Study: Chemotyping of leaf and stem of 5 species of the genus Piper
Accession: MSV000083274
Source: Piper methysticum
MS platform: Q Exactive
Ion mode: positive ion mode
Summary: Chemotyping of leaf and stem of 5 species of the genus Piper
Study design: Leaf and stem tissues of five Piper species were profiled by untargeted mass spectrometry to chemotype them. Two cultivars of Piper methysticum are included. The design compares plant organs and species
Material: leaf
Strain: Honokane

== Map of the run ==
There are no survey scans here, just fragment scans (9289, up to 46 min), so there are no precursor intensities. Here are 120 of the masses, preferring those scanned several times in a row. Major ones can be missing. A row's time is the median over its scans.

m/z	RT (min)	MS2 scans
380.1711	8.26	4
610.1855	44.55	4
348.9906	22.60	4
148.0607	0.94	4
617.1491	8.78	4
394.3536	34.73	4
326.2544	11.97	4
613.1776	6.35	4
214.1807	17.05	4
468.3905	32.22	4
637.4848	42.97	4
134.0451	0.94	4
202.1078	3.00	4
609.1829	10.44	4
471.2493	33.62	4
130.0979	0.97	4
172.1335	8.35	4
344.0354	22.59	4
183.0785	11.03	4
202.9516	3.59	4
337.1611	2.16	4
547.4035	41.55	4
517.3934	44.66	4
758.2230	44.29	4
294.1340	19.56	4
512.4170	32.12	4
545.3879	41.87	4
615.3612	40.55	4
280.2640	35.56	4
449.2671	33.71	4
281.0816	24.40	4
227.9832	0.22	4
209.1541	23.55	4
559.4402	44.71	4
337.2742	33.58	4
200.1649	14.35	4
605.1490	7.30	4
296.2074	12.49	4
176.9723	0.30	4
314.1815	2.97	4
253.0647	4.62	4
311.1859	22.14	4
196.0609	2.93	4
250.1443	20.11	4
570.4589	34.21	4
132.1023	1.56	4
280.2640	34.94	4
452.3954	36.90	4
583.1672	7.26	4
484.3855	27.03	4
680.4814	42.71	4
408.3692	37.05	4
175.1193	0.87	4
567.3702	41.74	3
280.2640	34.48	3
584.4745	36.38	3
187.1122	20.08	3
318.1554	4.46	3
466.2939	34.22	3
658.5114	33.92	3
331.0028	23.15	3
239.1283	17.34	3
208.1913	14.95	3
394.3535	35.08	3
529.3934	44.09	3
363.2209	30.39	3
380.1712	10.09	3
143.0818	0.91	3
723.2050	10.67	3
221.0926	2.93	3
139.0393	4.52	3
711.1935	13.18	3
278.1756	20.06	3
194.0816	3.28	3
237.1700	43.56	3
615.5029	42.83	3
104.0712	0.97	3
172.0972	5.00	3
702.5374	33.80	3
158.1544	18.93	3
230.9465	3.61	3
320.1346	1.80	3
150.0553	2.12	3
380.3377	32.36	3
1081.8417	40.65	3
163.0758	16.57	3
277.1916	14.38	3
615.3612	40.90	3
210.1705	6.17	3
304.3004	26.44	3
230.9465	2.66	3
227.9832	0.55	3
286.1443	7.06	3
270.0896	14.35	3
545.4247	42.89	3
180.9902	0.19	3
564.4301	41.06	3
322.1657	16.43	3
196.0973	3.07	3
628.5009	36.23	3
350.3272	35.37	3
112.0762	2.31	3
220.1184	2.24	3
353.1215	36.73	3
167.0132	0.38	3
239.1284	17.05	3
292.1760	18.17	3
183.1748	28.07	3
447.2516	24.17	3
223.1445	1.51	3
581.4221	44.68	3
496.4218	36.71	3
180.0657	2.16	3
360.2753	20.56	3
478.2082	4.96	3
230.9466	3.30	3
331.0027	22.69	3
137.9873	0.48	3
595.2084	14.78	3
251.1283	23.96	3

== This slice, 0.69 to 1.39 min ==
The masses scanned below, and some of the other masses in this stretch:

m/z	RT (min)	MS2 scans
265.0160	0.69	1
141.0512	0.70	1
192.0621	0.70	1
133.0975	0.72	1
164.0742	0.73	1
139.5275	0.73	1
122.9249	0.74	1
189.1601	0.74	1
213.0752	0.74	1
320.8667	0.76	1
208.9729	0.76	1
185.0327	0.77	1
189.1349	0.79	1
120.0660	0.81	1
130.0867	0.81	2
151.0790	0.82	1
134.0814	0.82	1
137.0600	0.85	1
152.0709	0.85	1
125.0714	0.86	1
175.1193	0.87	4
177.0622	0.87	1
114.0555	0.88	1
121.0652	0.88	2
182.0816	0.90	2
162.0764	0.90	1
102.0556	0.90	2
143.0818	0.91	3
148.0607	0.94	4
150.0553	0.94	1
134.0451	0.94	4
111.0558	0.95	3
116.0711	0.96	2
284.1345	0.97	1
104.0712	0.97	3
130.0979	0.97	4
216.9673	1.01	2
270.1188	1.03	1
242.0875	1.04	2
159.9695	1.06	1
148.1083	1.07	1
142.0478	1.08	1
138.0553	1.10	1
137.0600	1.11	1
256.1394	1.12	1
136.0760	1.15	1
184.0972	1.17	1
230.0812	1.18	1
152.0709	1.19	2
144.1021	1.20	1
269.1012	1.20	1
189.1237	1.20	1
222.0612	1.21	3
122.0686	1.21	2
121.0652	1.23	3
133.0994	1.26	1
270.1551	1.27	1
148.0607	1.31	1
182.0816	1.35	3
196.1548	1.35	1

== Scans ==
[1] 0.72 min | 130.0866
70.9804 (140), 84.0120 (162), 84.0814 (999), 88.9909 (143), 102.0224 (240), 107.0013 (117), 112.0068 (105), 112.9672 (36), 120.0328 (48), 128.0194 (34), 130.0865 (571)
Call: The ion is C6H12NO2+. Estimated probability 1.00. Class: Carboxylic acids and derivatives. May be an in-source fragment.
Annotated peaks: 130.0865: precursor | 84.0814: C5H10N+ (CH2O2 lost)

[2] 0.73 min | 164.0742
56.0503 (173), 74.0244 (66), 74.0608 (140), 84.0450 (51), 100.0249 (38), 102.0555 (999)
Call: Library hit: S-methylmethionine; C6H14NO2S; [M]+; C[S+](C)CCC(N)C(=O)O. Belongs to Organic acids and derivatives / Carboxylic acids and derivatives.
Annotated peaks: 102.0555: C4H8NO2+ (piece *CCC(N)C(=O)O) | 84.0450: C4H6NO+ | 74.0608: C3H8NO+ (C3H6OS lost) | 74.0244: C2H4NO2+ (C4H10S lost) | 56.0503: C3H6N+

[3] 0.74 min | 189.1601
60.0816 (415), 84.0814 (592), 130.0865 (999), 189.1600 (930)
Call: The ion is C9H21N2O2+. Estimated probability 1.00. Class: Carboxylic acids and derivatives.
Annotated peaks: 189.1600: precursor | 130.0865: C6H12NO2+ (C3H9N lost) | 84.0814: C5H10N+ | 60.0816: C3H10N+

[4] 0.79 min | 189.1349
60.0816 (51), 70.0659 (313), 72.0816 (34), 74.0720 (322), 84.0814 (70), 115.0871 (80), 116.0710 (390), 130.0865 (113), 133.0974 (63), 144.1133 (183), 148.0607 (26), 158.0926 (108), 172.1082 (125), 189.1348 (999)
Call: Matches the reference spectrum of Targinine. Formula C7H16N4O2, ion [M+H]+, structure N=C(NC)NCCCC(N)C(=O)O. (Organic acids and derivatives > Carboxylic acids and derivatives).
Annotated peaks: 189.1348: precursor | 172.1082: C7H14N3O2+ (NH3 lost) | 158.0926: C6H12N3O2+ (CH5N lost) | 144.1133: C6H14N3O+ (CH3NO lost) | 133.0974: C5H13N2O2+ (piece *NCCCC(N)C(=O)O) | 116.0710: C5H10NO2+ (piece *CCCC(N)C(=O)O) | 115.0871: C5H11N2O+ (C2H6N2O lost) | 72.0816: C4H10N+ | 70.0659: C4H8N+

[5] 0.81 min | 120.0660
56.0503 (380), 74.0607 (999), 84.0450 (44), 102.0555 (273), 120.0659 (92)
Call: Ion C4H10NO3+, likely [M+H]+ of C4H9NO3; structure open. Estimated probability 1.00. Class: Carboxylic acids and derivatives.
Annotated peaks: 120.0659: precursor | 102.0555: C4H8NO2+ (H2O lost) | 84.0450: C4H6NO+ (2 H2O lost) | 74.0607: C3H8NO+ (CH2O2 lost) | 56.0503: C3H6N+ (CH2O2 + H2O lost)
Chance of each structure for C4H9NO3 [M+H]+: threonine, CC(O)C(N)C(=O)O: 0.16 | none of these: 0.84

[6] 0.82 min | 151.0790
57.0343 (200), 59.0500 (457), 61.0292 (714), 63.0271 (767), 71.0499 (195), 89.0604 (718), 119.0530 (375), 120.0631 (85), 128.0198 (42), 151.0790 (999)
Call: Ion C6H15O2S+, likely [M+H]+ of C6H14O2S; structure open. Estimated probability 0.74.
Annotated peaks: 151.0790: precursor | 119.0530: C5H11OS+ (CH4O lost) | 89.0604: C4H9O2+ (C2H6S lost) | 71.0499: C4H7O+ | 63.0271: C2H7S+ (C4H8O2 lost) | 61.0292: C2H5O2+ (C4H10S lost) | 59.0500: C3H7O+ (C3H8OS lost) | 57.0343: C3H5O+

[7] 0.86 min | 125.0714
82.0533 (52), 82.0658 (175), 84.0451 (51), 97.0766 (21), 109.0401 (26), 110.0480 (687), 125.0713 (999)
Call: Ion C6H9N2O+, likely [M+H]+ of C6H8N2O; structure open. Estimated probability 0.95.
Annotated peaks: 125.0713: precursor | 110.0480: C5H6N2O+• | 84.0451: C4H6NO+ (C2H3N lost) | 82.0658: C5H8N+ (HNCO lost)
Chance of each structure for C6H8N2O [M+H]+: 2-methoxy-3-methylpyrazine, COc1nccnc1C: 0.10 | none of these: 0.90

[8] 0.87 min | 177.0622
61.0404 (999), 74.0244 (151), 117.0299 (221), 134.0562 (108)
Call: [M+H]+ of Allantoic acid (C4H8N4O4); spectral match. N=C(O)NC(NC(=N)O)C(=O)O. Class: Organic acids and derivatives > Carboxylic acids and derivatives.
Annotated peaks: 134.0562: C3H8N3O3+ (HNCO lost) | 117.0299: C3H5N2O3+ (CH4N2O lost) | 74.0244: C2H4NO2+

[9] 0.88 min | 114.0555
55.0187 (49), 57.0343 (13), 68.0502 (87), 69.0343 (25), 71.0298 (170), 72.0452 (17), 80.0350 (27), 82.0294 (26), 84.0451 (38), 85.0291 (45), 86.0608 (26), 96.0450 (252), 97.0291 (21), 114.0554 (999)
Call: The ion is C5H8NO2+. Estimated probability 0.99.
Annotated peaks: 114.0554: precursor | 97.0291: C5H5O2+ (NH3 lost) | 96.0450: C5H6NO+ (H2O lost) | 86.0608: C4H8NO+ (CO lost) | 85.0291: C4H5O2+ (CH3N lost) | 84.0451: C4H6NO+ (CH2O lost) | 82.0294: C4H4NO+ (CH4O lost) | 72.0452: C3H6NO+ (C2H2O lost) | 69.0343: C4H5O+ (CH3NO lost) | 68.0502: C4H6N+ (CH2O2 lost) | 57.0343: C3H5O+ (C2H3NO lost) | 55.0187: C3H3O+ (C2H5NO lost)

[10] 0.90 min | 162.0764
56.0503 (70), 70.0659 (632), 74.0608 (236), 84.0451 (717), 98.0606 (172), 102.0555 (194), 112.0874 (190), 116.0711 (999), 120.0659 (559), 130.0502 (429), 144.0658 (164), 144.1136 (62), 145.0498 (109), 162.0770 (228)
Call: Ion C6H12NO4+, likely [M+H]+ of C6H11NO4; structure open. Estimated probability 0.97. Class: Carboxylic acids and derivatives.
Annotated peaks: 162.0770: precursor | 145.0498: C6H9O4+ (NH3 lost) | 144.0658: C6H10NO3+ (H2O lost) | 130.0502: C5H8NO3+ (CH4O lost) | 120.0659: C4H10NO3+ (C2H2O lost) | 116.0711: C5H10NO2+ (CH2O2 lost) | 102.0555: C4H8NO2+ (C2H4O2 lost) | 98.0606: C5H8NO+ (CH2O2 + H2O lost) | 84.0451: C4H6NO+ (C2H6O3 lost) | 74.0608: C3H8NO+ (C3H4O3 lost) | 70.0659: C4H8N+ (C2H4O4 lost) | 56.0503: C3H6N+
Chance of each structure for C6H11NO4 [M+H]+: Glutamic acid gamma methyl ester, COC(=O)CCC(N)C(=O)O: 0.07 | N-acetyl-threonine, CC(=O)NC(C(=O)O)C(C)O: 0.05 | O-acetyl-threonine, CC(=O)OC(C)C(N)C(=O)O: 0.05 | none of these: 0.83

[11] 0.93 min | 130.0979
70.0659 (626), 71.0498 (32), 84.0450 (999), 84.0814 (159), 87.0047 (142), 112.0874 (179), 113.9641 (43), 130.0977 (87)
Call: The ion is C5H12N3O+. May be an in-source fragment. Estimated probability 0.98.
Annotated peaks: 130.0977: precursor | 112.0874: C5H10N3+ (H2O lost) | 84.0450: C4H6NO+ (CH6N2 lost) | 70.0659: C4H8N+ (CH4N2O lost)

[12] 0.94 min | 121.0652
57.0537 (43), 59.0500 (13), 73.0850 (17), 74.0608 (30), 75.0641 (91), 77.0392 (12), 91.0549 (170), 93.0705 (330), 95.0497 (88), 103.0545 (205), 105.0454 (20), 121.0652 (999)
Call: The ion is C8H9O+. Estimated probability 1.00.
Annotated peaks: 121.0652: precursor | 103.0545: C8H7+ (H2O lost) | 95.0497: C6H7O+ (C2H2 lost) | 93.0705: C7H9+ (CO lost) | 91.0549: C7H7+ (CH2O lost)

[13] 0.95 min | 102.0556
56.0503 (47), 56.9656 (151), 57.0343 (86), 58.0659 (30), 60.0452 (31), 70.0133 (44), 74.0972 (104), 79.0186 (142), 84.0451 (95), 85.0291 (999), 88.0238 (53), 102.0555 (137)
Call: The ion is C4H8NO2+. Estimated probability 0.92.
Annotated peaks: 102.0555: precursor | 85.0291: C4H5O2+ (NH3 lost) | 84.0451: C4H6NO+ (H2O lost) | 57.0343: C3H5O+ (CH3NO lost) | 56.0503: C3H6N+ (CH2O2 lost)

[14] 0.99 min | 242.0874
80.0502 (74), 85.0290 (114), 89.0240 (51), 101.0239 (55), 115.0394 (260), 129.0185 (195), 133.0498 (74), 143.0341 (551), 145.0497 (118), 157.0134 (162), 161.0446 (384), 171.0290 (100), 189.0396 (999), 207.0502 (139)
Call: Ion C7H16NO8+, likely [M+NH4]+ of C7H12O8; structure open. Estimated probability 0.98.
Annotated peaks: 207.0502: C7H11O7+ (H2O + NH3 lost) | 189.0396: C7H9O6+ (2 H2O + NH3 lost) | 171.0290: C7H7O5+ | 161.0446: C6H9O5+ | 157.0134: C6H5O5+ | 145.0497: C6H9O4+ | 143.0341: C6H7O4+ | 133.0498: C5H9O4+ | 129.0185: C5H5O4+ | 115.0394: C5H7O3+ | 101.0239: C4H5O3+ | 89.0240: C3H5O3+ | 85.0290: C4H5O2+
Chance of each structure for C7H12O8 [M+NH4]+: 2,3,5-trihydroxy-4-methoxyhexanedioic acid, COC(C(O)C(=O)O)C(O)C(O)C(=O)O: 0.07 | 3,4,5,6-tetrahydroxy-4-methoxyoxane-2-carboxylic acid, COC1(O)C(O)C(O)OC(C(=O)O)C1O: 0.04 | 3,4,5,6-tetrahydroxy-3-methoxyoxane-2-carboxylic acid, COC1(O)C(C(=O)O)OC(O)C(O)C1O: 0.04 | 2,3,4-trihydroxy-5-methoxyhexanedioic acid, COC(C(=O)O)C(O)C(O)C(O)C(=O)O (in silico): 0.03 | none of these: 0.82

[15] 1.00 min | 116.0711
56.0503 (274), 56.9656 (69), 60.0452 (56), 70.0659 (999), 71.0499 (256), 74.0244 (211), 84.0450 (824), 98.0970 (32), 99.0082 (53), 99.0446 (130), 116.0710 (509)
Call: The ion is C5H10NO2+. May be an in-source fragment. Estimated probability 1.00.
Annotated peaks: 116.0710: precursor | 99.0446: C5H7O2+ (NH3 lost) | 84.0450: C4H6NO+ (CH4O lost) | 74.0244: C2H4NO2+ (C3H6 lost) | 71.0499: C4H7O+ (CH3NO lost) | 70.0659: C4H8N+ (CH2O2 lost) | 60.0452: C2H6NO+ (C3H4O lost) | 56.0503: C3H6N+ (C2H4O2 lost)

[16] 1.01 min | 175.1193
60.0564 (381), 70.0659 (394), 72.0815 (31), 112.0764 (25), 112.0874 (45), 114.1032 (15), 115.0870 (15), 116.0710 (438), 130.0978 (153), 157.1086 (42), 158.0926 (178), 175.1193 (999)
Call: Arginine, C6H14N4O2, [M+H]+, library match (level 2). SMILES C(=N)(N)NCCCC(N)C(=O)O. Belongs to Carboxylic acids and derivatives.
Annotated peaks: 175.1193: precursor | 158.0926: C6H12N3O2+ (NH3 lost) | 157.1086: C6H13N4O+ (H2O lost) | 130.0978: C5H12N3O+ (CH3NO lost) | 116.0710: C5H10NO2+ (piece *CCCC(N)C(=O)O) | 115.0870: C5H11N2O+ (CH4N2O lost) | 114.1032: C5H12N3+ (CH3NO2 lost) | 112.0874: C5H10N3+ (CH5NO2 lost) | 72.0815: C4H10N+ | 70.0659: C4H8N+

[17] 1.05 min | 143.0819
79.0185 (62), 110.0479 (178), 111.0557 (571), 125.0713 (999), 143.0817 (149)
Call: Ion C6H11N2O2+, likely [M+H]+ of C6H10N2O2; structure open. Estimated probability 0.94.
Annotated peaks: 143.0817: precursor | 125.0713: C6H9N2O+ (H2O lost) | 111.0557: C5H7N2O+ (CH4O lost) | 110.0479: C5H6N2O+• | 79.0185: C5H3O+
Chance of each structure for C6H10N2O2 [M+H]+: 2-(1H-imidazol-5-yl)-1-methoxyethanol, COC(O)Cc1cnc[nH]1: 0.30 | none of these: 0.70

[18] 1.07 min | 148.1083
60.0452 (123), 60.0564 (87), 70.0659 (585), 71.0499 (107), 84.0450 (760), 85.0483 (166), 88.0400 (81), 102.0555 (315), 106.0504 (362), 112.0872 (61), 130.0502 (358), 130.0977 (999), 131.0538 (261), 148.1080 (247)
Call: The ion is C5H14N3O2+. Estimated probability 0.97.
Annotated peaks: 148.1080: precursor | 130.0977: C5H12N3O+ (H2O lost) | 112.0872: C5H10N3+ (2 H2O lost) | 102.0555: C4H8NO2+ (CH6N2 lost) | 88.0400: C3H6NO2+ (C2H8N2 lost) | 84.0450: C4H6NO+ | 71.0499: C4H7O+ (CH7N3O lost) | 70.0659: C4H8N+ (CH6N2O2 lost) | 60.0452: C2H6NO+ (C3H8N2O lost)
Chance of each structure for C5H13N3O2 [M+H]+: 2-(4,4-dihydroxybutyl)guanidine, NC(N)=NCCCC(O)O: 0.15 | 2-amino-5-hydrazinylpentanoic acid, NNCCCC(N)C(=O)O: 0.07 | none of these: 0.78

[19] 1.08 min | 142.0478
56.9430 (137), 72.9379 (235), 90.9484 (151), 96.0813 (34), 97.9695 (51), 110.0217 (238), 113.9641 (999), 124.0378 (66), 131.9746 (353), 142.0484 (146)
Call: Likely inorganic or metal-containing ion. Estimated probability 0.80.

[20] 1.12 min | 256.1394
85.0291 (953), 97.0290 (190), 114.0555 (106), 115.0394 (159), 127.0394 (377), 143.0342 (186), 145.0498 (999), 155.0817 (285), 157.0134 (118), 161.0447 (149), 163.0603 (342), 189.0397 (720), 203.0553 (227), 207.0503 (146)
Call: Ion C9H22NO7+, likely [M+NH4]+ of C9H18O7; structure open. Estimated probability 0.99.
Annotated peaks: 163.0603: C6H11O5+ | 161.0447: C6H9O5+ | 145.0498: C6H9O4+ | 143.0342: C6H7O4+ | 127.0394: C6H7O3+ | 115.0394: C5H7O3+ | 97.0290: C5H5O2+ | 85.0291: C4H5O2+

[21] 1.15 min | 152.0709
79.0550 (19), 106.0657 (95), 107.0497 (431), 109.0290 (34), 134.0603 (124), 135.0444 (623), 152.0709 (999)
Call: The ion is C8H10NO2+. Estimated probability 1.00. Class: Phenols.
Annotated peaks: 152.0709: precursor | 135.0444: C8H7O2+ (NH3 lost) | 134.0603: C8H8NO+ (H2O lost) | 109.0290: C6H5O2+ (C2H5N lost) | 107.0497: C7H7O+ (CH3NO lost) | 106.0657: C7H8N+ (CH2O2 lost)

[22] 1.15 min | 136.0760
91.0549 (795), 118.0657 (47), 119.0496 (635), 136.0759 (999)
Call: The ion is C8H10NO+. May be an in-source fragment. Estimated probability 1.00.
Annotated peaks: 136.0759: precursor | 119.0496: C8H7O+ (NH3 lost) | 118.0657: C8H8N+ (H2O lost) | 91.0549: C7H7+ (CH3NO lost)

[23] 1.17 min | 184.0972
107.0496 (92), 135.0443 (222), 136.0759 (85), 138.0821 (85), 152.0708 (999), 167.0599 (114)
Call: Ion C9H14NO3+, likely [M+H]+ of C9H13NO3; structure open. Estimated probability 0.91.
Annotated peaks: 152.0708: C8H10NO2+ (CH4O lost) | 136.0759: C8H10NO+ (CH4O2 lost) | 135.0443: C8H7O2+ | 107.0496: C7H7O+ (C2H7NO2 lost)
Chance of each structure for C9H13NO3 [M+H]+: Ginkgotoxin, COCc1c(CO)cnc(C)c1O: 0.17 | 4-[(1R)-2-amino-1-methoxyethyl]benzene-1,2-diol, COC(CN)c1ccc(O)c(O)c1: 0.03 | none of these: 0.80

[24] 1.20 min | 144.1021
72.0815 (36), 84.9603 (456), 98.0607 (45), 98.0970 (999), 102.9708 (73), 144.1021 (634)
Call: The ion is C7H14NO2+. Estimated probability 1.00.
Annotated peaks: 144.1021: precursor | 98.0970: C6H12N+ (CH2O2 lost) | 98.0607: C5H8NO+ (C2H6O lost)

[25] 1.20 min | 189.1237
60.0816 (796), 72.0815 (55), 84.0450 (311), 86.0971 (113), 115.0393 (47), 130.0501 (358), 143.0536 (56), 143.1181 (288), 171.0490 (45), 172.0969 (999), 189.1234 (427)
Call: Ion C8H17N2O3+, likely [M+H]+ of C8H16N2O3; structure open. Estimated probability 0.93. Class: Carboxylic acids and derivatives.
Annotated peaks: 189.1234: precursor | 172.0969: C8H14NO3+ (NH3 lost) | 143.1181: C7H15N2O+ (CH2O2 lost) | 130.0501: C5H8NO3+ (C3H9N lost) | 115.0393: C5H7O3+ (C3H10N2 lost) | 86.0971: C5H12N+ | 84.0450: C4H6NO+ | 72.0815: C4H10N+ | 60.0816: C3H10N+
Chance of each structure for C8H16N2O3 [M+H]+: CC(C)NC(=O)CCC(N)C(=O)O: 0.21 | 2-amino-5-oxo-5-(propylamino)pentanoic acid, CCCNC(=O)CCC(N)C(=O)O: 0.10 | none of these: 0.69

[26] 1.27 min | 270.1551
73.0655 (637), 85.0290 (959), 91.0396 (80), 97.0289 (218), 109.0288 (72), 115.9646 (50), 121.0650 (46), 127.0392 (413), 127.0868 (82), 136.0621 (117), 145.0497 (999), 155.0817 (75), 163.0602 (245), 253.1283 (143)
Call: Ion C10H24NO7+, likely [M+NH4]+ of C10H20O7; structure open. Estimated probability 0.98.
Annotated peaks: 253.1283: C10H21O7+ (NH3 lost) | 145.0497: C6H9O4+ | 127.0392: C6H7O3+ | 121.0650: C8H9O+ | 109.0288: C6H5O2+ | 97.0289: C5H5O2+ | 91.0396: C3H7O3+ | 85.0290: C4H5O2+ | 73.0655: C4H9O+
Chance of each structure for C10H20O7 [M+NH4]+: 2,3-Butanediol glucoside, CC(O)C(C)OC1OC(CO)C(O)C(O)C1O: 0.08 | 2-(3-hydroxybutoxy)-6-(hydroxymethyl)oxane-3,4,5-triol, CC(O)CCOC1OC(CO)C(O)C(O)C1O: 0.05 | none of these: 0.87

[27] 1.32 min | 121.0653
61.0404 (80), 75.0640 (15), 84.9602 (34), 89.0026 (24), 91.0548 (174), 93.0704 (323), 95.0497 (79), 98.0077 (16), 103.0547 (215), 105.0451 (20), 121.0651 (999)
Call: The ion is C8H9O+. Estimated probability 1.00.
Annotated peaks: 121.0651: precursor | 103.0547: C8H7+ (H2O lost) | 95.0497: C6H7O+ (C2H2 lost) | 93.0704: C7H9+ (CO lost) | 91.0548: C7H7+ (CH2O lost)

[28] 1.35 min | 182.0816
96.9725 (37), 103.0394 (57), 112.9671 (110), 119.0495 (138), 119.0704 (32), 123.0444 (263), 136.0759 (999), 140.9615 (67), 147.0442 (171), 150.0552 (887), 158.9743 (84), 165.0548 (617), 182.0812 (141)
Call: The ion is C9H12NO3+. Estimated probability 1.00.
Annotated peaks: 182.0812: precursor | 165.0548: C9H9O3+ (NH3 lost) | 150.0552: C8H8NO2+ (CH4O lost) | 147.0442: C9H7O2+ (H2O + NH3 lost) | 136.0759: C8H10NO+ (CH2O2 lost) | 123.0444: C7H7O2+ (C2H5NO lost) | 119.0495: C8H7O+ (CH5NO2 lost) | 103.0394: C4H7O3+ (C5H5N lost)

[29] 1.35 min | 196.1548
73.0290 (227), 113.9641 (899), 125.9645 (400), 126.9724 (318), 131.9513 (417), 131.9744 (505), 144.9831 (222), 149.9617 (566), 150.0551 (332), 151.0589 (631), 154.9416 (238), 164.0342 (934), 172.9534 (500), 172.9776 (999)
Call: Best ion formula, uncertain: C8H22NO4+. This spectrum alone may not be enough to confirm it. Much of the strong signal is not assigned to this ion.

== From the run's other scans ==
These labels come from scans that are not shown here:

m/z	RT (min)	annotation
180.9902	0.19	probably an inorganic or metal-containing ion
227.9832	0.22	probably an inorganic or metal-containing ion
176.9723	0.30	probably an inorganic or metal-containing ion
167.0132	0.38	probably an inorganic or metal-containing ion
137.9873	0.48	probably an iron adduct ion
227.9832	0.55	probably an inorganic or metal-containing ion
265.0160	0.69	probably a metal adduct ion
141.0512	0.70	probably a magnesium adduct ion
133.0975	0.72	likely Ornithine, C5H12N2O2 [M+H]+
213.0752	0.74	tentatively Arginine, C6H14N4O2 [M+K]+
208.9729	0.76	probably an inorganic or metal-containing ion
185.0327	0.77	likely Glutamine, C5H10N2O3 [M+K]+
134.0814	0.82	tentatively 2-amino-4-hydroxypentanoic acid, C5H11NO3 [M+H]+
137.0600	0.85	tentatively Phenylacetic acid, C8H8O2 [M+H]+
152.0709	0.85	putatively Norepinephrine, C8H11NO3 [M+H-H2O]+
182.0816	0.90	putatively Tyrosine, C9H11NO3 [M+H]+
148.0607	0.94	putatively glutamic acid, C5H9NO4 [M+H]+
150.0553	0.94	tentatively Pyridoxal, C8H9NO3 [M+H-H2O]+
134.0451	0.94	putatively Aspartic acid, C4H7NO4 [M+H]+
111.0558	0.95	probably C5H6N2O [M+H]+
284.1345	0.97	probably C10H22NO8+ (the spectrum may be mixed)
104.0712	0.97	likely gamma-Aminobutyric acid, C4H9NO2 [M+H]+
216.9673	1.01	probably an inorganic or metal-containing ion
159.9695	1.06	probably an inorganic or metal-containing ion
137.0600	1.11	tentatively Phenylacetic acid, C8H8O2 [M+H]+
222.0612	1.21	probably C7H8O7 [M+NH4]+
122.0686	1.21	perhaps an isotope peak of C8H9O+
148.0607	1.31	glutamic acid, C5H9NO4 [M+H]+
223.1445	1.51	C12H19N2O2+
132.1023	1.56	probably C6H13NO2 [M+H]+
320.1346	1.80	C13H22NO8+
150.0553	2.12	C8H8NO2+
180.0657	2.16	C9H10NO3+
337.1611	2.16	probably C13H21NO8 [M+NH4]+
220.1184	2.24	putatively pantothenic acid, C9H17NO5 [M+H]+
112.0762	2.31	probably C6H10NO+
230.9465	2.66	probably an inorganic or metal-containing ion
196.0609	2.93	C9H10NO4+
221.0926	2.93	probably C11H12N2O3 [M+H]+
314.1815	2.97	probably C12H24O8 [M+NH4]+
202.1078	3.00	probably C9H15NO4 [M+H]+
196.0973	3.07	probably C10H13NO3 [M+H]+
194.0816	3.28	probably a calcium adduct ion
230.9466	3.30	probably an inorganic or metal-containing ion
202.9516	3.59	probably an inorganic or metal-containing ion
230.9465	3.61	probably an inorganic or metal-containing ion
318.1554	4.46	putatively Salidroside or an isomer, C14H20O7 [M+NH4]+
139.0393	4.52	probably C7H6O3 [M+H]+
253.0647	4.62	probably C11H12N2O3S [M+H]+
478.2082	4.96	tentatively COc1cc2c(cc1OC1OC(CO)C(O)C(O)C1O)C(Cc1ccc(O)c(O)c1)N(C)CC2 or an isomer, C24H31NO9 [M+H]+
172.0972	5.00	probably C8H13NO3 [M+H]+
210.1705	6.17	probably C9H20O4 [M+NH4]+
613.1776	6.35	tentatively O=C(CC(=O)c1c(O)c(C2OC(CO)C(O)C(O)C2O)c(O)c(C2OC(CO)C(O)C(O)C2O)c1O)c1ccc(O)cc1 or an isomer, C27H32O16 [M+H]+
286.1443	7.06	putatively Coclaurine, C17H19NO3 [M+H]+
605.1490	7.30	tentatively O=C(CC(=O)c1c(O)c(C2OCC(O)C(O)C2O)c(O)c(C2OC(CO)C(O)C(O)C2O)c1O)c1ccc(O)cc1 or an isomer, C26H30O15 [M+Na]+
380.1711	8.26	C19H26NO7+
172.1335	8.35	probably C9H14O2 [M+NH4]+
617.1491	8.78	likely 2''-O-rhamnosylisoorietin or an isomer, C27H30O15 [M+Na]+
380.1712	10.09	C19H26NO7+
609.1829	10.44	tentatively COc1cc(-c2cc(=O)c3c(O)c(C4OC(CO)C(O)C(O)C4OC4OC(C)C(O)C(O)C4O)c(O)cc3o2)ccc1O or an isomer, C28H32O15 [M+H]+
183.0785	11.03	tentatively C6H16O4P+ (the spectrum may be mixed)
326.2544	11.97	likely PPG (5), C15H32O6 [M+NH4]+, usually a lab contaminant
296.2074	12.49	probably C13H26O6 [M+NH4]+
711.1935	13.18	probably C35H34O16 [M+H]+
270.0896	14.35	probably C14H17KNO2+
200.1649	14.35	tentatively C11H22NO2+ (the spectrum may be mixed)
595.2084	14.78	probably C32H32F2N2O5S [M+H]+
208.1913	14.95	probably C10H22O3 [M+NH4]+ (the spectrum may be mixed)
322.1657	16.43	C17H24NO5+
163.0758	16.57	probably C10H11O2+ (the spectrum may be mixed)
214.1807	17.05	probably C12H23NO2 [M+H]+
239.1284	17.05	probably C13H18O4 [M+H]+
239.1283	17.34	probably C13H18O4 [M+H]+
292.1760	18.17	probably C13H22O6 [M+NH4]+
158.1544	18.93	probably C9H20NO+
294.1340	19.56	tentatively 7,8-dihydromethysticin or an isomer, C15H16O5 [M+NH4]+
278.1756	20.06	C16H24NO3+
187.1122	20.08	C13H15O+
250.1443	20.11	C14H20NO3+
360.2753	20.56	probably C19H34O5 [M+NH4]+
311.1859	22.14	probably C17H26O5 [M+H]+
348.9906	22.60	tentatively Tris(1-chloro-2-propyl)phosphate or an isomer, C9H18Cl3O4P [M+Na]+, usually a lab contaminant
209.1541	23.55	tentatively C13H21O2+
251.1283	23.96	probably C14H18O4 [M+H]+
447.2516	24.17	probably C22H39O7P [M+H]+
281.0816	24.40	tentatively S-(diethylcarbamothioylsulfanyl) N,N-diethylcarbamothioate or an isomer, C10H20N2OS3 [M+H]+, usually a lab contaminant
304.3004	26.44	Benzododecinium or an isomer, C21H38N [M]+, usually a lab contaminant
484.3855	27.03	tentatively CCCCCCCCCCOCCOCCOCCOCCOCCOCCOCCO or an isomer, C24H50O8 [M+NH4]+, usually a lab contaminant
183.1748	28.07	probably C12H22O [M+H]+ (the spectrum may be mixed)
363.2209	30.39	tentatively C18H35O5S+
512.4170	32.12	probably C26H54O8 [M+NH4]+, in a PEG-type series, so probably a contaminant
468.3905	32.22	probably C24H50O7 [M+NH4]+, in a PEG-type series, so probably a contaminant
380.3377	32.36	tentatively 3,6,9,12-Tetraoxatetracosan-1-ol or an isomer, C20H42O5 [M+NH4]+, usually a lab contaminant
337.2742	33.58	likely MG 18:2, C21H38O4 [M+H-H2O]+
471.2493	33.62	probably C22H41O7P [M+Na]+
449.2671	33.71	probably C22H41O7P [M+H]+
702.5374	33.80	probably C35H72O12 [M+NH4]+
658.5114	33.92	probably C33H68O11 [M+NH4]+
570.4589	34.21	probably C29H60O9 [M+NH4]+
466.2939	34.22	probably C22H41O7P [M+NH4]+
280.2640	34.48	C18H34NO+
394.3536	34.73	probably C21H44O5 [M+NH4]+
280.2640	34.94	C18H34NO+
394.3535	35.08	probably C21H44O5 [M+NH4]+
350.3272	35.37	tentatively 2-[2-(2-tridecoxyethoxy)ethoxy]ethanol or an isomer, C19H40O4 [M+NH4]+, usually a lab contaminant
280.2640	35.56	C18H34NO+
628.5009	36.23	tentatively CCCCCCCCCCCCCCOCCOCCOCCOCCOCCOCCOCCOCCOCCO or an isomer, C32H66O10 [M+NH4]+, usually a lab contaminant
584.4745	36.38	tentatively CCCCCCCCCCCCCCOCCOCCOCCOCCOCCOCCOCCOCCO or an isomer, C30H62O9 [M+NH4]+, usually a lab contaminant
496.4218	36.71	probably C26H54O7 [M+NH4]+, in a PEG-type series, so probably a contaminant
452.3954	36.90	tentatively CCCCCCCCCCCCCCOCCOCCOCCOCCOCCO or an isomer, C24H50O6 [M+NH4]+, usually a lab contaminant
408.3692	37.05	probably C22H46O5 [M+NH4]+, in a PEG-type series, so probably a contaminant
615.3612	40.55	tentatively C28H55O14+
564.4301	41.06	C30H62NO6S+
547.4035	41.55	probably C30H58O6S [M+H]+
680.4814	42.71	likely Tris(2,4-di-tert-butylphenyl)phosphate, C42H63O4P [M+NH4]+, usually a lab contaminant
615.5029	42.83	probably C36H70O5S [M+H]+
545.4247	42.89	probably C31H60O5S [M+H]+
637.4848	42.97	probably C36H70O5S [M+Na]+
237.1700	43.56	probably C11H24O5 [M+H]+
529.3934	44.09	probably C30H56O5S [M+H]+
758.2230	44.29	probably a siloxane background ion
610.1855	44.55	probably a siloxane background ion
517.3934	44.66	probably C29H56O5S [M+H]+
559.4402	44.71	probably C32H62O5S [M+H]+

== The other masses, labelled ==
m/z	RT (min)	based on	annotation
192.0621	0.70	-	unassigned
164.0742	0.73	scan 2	putatively S-methylmethionine, C6H14NO2S [M]+
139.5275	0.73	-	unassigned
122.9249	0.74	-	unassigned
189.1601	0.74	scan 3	C9H21N2O2+
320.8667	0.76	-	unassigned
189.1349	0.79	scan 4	putatively Targinine, C7H16N4O2 [M+H]+
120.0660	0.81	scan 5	probably C4H9NO3 [M+H]+
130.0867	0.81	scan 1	C6H12NO2+
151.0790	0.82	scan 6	probably C6H14O2S [M+H]+
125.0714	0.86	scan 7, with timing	probably [M+H-H2O]+ of the molecule that gives 143.0818 (C6H10N2O2)
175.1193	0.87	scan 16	putatively Arginine, C6H14N4O2 [M+H]+
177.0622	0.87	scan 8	putatively Allantoic acid, C4H8N4O4 [M+H]+
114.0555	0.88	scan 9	C5H8NO2+
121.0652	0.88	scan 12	C8H9O+
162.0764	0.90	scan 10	probably C6H11NO4 [M+H]+
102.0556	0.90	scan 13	C4H8NO2+
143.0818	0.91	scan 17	probably C6H10N2O2 [M+H]+
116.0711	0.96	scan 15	C5H10NO2+
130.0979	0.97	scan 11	C5H12N3O+
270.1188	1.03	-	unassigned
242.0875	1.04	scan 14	probably C7H12O8 [M+NH4]+
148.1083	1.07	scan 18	C5H14N3O2+
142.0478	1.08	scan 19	probably an inorganic or metal-containing ion
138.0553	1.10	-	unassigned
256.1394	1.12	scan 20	probably C9H18O7 [M+NH4]+
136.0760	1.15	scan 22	C8H10NO+
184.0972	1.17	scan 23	probably C9H13NO3 [M+H]+
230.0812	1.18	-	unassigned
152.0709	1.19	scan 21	C8H10NO2+
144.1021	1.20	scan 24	C7H14NO2+
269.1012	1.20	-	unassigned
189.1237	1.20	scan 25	probably C8H16N2O3 [M+H]+
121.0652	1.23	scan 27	C8H9O+
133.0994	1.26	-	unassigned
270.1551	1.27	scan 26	probably C10H20O7 [M+NH4]+
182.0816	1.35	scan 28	C9H12NO3+
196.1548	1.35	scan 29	tentatively C8H22NO4+ (the spectrum may be mixed)
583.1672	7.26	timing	probably [M+H]+ of the molecule that gives 605.1490 (C26H30O15)
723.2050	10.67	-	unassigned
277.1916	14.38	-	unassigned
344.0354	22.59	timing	probably [M+NH4]+ of the molecule that gives 348.9906 (tentatively Tris(1-chloro-2-propyl)phosphate or an isomer), usually a lab contaminant
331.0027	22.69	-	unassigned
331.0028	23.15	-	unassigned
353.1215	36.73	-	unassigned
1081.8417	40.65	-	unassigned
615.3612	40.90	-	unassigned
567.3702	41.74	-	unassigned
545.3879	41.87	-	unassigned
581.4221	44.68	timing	probably [M+Na]+ of the molecule that gives 559.4402 (C32H62O5S)

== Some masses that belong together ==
- At 0.91 min, 2 masses probably come from one molecule, C6H10N2O2: 143.0818 [M+H]+ and 125.0714 [M+H-H2O]+.
- At 7.30 min, 2 masses probably come from one molecule, tentatively O=C(CC(=O)c1c(O)c(C2OCC(O)C(O)C2O)c(O)c(C2OC(CO)C(O)C(O)C2O)c1O)c1ccc(O)cc1 or an isomer (C26H30O15): 605.1490 [M+Na]+ and 583.1672 [M+H]+.
- At 22.60 min, 2 masses probably come from one molecule, tentatively Tris(1-chloro-2-propyl)phosphate or an isomer (C9H18Cl3O4P), usually a lab contaminant: 348.9906 [M+Na]+ and 344.0354 [M+NH4]+.
- At 44.71 min, 2 masses probably come from one molecule, C32H62O5S: 559.4402 [M+H]+ and 581.4221 [M+Na]+.